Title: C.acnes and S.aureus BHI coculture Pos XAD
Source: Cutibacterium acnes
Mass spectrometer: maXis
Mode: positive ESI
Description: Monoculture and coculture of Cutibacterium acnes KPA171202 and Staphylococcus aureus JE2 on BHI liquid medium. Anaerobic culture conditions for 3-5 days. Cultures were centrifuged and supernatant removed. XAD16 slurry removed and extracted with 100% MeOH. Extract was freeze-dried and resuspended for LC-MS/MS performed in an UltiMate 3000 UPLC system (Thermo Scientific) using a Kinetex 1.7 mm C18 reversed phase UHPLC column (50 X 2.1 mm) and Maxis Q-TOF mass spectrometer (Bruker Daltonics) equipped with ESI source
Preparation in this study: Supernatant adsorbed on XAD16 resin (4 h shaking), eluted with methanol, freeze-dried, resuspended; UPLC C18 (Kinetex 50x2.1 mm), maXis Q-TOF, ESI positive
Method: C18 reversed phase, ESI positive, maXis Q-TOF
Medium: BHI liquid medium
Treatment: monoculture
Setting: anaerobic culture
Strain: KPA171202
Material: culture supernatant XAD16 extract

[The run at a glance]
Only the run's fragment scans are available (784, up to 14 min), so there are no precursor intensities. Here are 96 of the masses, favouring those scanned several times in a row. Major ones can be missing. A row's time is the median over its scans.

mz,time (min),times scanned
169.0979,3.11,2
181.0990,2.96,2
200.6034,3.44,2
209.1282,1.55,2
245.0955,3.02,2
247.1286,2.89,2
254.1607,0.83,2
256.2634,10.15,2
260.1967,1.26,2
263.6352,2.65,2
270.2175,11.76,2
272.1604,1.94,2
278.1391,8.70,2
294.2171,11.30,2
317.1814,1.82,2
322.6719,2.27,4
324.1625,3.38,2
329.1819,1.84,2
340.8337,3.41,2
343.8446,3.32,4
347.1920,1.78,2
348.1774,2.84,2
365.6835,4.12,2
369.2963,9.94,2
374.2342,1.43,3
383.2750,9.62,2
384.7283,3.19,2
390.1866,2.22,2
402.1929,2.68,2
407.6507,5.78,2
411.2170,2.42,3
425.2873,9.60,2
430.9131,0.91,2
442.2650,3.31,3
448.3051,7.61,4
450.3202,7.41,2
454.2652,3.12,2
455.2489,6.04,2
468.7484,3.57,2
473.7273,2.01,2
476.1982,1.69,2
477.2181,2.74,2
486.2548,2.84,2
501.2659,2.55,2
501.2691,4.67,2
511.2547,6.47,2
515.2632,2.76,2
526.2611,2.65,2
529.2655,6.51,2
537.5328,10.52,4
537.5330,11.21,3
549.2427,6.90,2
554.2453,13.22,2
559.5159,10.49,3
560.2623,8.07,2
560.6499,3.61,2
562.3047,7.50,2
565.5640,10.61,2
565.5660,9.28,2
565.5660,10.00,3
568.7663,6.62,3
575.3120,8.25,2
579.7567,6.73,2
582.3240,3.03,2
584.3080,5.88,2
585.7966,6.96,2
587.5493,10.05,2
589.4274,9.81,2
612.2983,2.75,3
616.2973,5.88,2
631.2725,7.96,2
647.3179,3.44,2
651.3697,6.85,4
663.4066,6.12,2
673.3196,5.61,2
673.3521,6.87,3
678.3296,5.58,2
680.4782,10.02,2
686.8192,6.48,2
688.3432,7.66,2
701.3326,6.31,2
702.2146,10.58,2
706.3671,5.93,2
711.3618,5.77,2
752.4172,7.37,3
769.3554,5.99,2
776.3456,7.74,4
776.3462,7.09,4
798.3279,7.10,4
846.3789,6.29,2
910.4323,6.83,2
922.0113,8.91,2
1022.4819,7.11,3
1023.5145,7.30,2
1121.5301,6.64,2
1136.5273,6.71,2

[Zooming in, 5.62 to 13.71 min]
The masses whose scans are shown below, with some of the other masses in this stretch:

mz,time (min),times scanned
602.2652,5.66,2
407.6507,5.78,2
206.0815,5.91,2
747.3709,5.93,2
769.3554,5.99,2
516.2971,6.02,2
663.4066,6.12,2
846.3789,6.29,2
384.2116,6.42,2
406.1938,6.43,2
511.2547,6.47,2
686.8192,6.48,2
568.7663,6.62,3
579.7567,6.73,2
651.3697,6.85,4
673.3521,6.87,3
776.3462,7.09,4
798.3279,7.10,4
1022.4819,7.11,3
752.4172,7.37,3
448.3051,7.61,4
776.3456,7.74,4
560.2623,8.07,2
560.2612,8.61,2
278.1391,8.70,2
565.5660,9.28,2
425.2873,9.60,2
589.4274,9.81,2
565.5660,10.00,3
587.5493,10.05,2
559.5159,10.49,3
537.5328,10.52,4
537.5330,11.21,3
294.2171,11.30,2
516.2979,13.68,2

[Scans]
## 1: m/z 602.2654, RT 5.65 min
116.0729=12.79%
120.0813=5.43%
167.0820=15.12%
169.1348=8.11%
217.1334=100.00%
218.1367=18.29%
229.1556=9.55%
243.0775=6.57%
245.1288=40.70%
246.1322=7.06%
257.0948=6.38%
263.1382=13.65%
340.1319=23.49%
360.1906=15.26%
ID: Ion C29H40N5O7S+, likely [M+H]+ of C29H39N5O7S; structure open.
Structure candidates for C29H39N5O7S [M+H]+, most likely first:
  CSCCC(NC(=O)C1CCC(=O)N1)C(=O)N1CCCC1C(=O)NC(Cc1ccccc1)C(=O)N1CCCC1C(=O)O (in silico): 0.22
  none of these: 0.78
Assigned peaks:
  120.0813: C8H10N+
  167.0820: C8H11N2O2+
  169.1348: C9H17N2O+
  217.1334: C13H17N2O+
  229.1556: C11H21N2O3+
  245.1288: C14H17N2O2+

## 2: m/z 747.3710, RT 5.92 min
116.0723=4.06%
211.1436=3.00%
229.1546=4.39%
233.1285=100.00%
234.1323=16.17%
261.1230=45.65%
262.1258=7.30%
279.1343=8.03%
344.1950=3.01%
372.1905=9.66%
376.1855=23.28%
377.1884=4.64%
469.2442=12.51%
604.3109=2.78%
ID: Ion C39H51N6O9+, likely [M+H]+ of C39H50N6O9; structure open. Likely class: Polypeptides.
Assigned peaks:
  229.1546: C11H21N2O3+
  233.1285: C13H17N2O2+
  279.1343: C14H19N2O4+

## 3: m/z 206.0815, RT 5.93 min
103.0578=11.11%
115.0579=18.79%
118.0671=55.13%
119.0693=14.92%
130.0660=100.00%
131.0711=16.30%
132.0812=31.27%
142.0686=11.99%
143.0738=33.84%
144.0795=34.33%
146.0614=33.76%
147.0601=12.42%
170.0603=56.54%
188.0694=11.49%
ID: Indolelactic acid, C11H11NO3, [M+H]+, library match (level 2). SMILES O=C(O)C(O)Cc1c[nH]c2ccccc12. Compound class: Indoles and derivatives.
Assigned peaks:
  130.0660: C9H8N+ indolylmethyl (quinolinium)
  132.0812: C9H10N+ (piece *Cc1c[nH]c2ccccc12)
  143.0738: C10H9N+•
  146.0614: C9H8NO+ (C2H4O2 lost)
  170.0603: C11H8NO+ (2 H2O lost)

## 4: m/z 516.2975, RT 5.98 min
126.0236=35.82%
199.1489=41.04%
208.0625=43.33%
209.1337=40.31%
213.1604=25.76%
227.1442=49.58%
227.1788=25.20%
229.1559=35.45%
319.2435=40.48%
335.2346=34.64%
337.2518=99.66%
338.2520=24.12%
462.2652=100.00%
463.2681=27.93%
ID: Level 3: C26H45NO7S | [M+H]+ | Taurocholic acid or isomer | CC(CCC(=O)NCCS(=O)(=O)O)C1CCC2C3C(O)CC4CC(O)CCC4(C)C3CC(O)C12C. Belongs to Steroids and steroid derivatives.
Assigned peaks:
  199.1489: C15H19+
  208.0625: C10H10NO4+
  209.1337: C16H17+
  227.1442: C16H19O+
  319.2435: C24H31+
  337.2518: C24H33O+
  338.2520: C20H36NOS+

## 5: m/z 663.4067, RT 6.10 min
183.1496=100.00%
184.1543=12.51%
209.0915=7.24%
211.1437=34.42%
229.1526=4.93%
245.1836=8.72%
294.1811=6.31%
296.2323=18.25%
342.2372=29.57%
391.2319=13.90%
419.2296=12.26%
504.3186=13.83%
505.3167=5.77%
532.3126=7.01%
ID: Ion C33H55N6O8+, likely [M+H]+ of C33H54N6O8; structure open. Likely class: Polypeptides.
Assigned peaks:
  183.1496: C10H19N2O+
  296.2323: C14H28N6O+•
  342.2372: C12H32N5O6+
  419.2296: C21H31N4O5+
  504.3186: C26H42N5O5+
  532.3126: C27H42N5O6+

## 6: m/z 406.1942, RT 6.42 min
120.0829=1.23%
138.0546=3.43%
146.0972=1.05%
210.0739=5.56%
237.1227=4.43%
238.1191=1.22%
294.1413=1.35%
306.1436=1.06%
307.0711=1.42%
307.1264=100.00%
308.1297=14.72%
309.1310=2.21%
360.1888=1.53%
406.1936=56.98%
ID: Ion C18H29N3NaO6+, likely [M+Na]+ of C18H29N3O6; structure open.
Assigned peaks:
  237.1227: C10H18N2NaO3+
  307.1264: C13H20N2NaO5+ (C5H9NO lost)
  406.1936: C18H29N3NaO6+ precursor

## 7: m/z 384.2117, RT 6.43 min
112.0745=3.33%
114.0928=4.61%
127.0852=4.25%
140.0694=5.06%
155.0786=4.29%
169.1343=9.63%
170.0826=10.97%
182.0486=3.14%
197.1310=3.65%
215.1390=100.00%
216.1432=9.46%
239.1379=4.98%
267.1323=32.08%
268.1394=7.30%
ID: Comes out with scan 6, and the two masses fit one molecule, C18H29N3O6, as [M+Na]+ there and [M+H]+ here. That would make the ion C18H30N3O6+.
Assigned peaks:
  114.0928: C6H12NO+
  169.1343: C9H17N2O+
  170.0826: C8H12NO3+
  215.1390: C10H19N2O3+

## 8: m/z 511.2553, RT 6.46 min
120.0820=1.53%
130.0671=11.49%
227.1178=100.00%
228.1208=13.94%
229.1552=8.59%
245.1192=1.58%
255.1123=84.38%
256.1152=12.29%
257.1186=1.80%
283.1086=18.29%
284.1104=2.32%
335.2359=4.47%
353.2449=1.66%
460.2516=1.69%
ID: Ion C27H35N4O6+, likely [M+H]+ of C27H34N4O6; structure open.
Assigned peaks:
  227.1178: C14H15N2O+
  229.1552: C11H21N2O3+
  255.1123: C15H15N2O2+
  283.1086: C16H15N2O3+
  335.2359: C19H31N2O3+

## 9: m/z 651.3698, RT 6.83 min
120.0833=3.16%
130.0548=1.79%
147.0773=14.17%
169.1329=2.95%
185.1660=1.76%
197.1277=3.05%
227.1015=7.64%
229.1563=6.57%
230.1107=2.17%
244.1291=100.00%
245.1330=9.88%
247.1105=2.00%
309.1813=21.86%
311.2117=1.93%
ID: Ion formula C31H51N6O9+; adduct and structure open.
Assigned peaks:
  147.0773: C5H11N2O3+
  229.1563: C11H21N2O3+
  244.1291: C10H18N3O4+
  309.1813: C16H25N2O4+

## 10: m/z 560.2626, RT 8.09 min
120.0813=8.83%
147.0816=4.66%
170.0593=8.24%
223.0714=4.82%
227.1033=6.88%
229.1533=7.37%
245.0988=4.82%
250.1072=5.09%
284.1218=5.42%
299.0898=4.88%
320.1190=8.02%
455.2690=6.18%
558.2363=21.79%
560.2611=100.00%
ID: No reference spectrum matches. No confident formula. Fragments with one fitting formula: 120.0813 C8H10N+. Possible markers: 120.0813 (phenylalanine immonium).

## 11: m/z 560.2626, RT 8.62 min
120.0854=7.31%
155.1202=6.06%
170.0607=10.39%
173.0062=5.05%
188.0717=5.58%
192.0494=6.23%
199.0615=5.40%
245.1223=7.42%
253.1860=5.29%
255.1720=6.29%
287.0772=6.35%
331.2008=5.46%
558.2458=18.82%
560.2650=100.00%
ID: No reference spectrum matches. No confident formula.

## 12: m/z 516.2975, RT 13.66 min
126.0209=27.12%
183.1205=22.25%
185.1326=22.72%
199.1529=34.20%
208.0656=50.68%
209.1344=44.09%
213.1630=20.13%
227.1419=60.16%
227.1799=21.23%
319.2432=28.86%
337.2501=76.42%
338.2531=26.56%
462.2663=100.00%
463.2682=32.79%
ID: [M+H]+ of C26H45NO7S; a weak lead is Taurocholic acid, CC(CCC(=O)NCCS(=O)(=O)O)C1CCC2C3C(O)CC4CC(O)CCC4(C)C3CC(O)C12C or something close to it. Likely class: Steroids and steroid derivatives.
Assigned peaks:
  183.1205: C11H19S+
  185.1326: C14H17+
  199.1529: C12H23S+
  208.0656: C7H14NO4S+
  209.1344: C16H17+
  227.1799: C17H23+
  319.2432: C24H31+

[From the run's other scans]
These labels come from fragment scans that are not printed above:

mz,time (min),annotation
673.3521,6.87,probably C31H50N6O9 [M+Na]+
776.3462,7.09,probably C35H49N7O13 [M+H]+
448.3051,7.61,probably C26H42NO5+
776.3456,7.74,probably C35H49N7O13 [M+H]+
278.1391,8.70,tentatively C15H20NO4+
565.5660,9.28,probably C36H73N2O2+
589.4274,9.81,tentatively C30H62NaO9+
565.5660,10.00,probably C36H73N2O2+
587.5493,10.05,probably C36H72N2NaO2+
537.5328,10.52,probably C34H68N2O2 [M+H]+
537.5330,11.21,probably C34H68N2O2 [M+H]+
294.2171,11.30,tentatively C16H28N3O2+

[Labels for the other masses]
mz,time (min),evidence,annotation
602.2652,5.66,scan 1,probably C29H39N5O7S [M+H]+
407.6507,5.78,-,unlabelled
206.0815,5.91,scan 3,"putatively Indolelactic acid, C11H11NO3 [M+H]+"
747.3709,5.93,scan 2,probably C39H50N6O9 [M+H]+
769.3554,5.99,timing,probably [M+Na]+ of the molecule that gives 747.3709 (C39H50N6O9)
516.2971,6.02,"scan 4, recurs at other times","tentatively Taurocholic acid or an isomer, C26H45NO7S [M+H]+ (perhaps background, or a peak's tail)"
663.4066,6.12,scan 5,probably C33H54N6O8 [M+H]+
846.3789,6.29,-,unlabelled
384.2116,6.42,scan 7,probably C18H29N3O6 [M+H]+
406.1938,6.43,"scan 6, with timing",probably [M+Na]+ of the molecule that gives 384.2116 (C18H29N3O6)
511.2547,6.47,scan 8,probably C27H34N4O6 [M+H]+
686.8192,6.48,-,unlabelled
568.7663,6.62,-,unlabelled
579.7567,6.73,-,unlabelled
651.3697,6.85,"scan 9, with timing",probably [M+H]+ of the molecule that gives 673.3521 (C31H50N6O9)
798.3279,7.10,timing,probably [M+Na]+ of the molecule that gives 776.3462 (C35H49N7O13)
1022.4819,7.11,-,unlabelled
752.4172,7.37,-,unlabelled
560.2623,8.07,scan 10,unlabelled
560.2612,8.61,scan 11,unlabelled
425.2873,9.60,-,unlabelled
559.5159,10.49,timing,probably [M+Na]+ of the molecule that gives 537.5328 (C34H68N2O2)
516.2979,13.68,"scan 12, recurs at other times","tentatively Taurocholic acid or an isomer, C26H45NO7S [M+H]+ (perhaps background, or a peak's tail)"

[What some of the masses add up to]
- At 5.93 min, 2 masses probably come from one molecule, C39H50N6O9: 747.3709 [M+H]+ and 769.3554 [M+Na]+.
- At 6.42 min, 2 masses probably come from one molecule, C18H29N3O6: 384.2116 [M+H]+ and 406.1938 [M+Na]+.
- At 6.87 min, 2 masses probably come from one molecule, C31H50N6O9: 673.3521 [M+Na]+ and 651.3697 [M+H]+.
- At 7.09 min, 2 masses probably come from one molecule, C35H49N7O13: 776.3462 [M+H]+ and 798.3279 [M+Na]+.
- At 10.52 min, 2 masses probably come from one molecule, C34H68N2O2: 537.5328 [M+H]+ and 559.5159 [M+Na]+.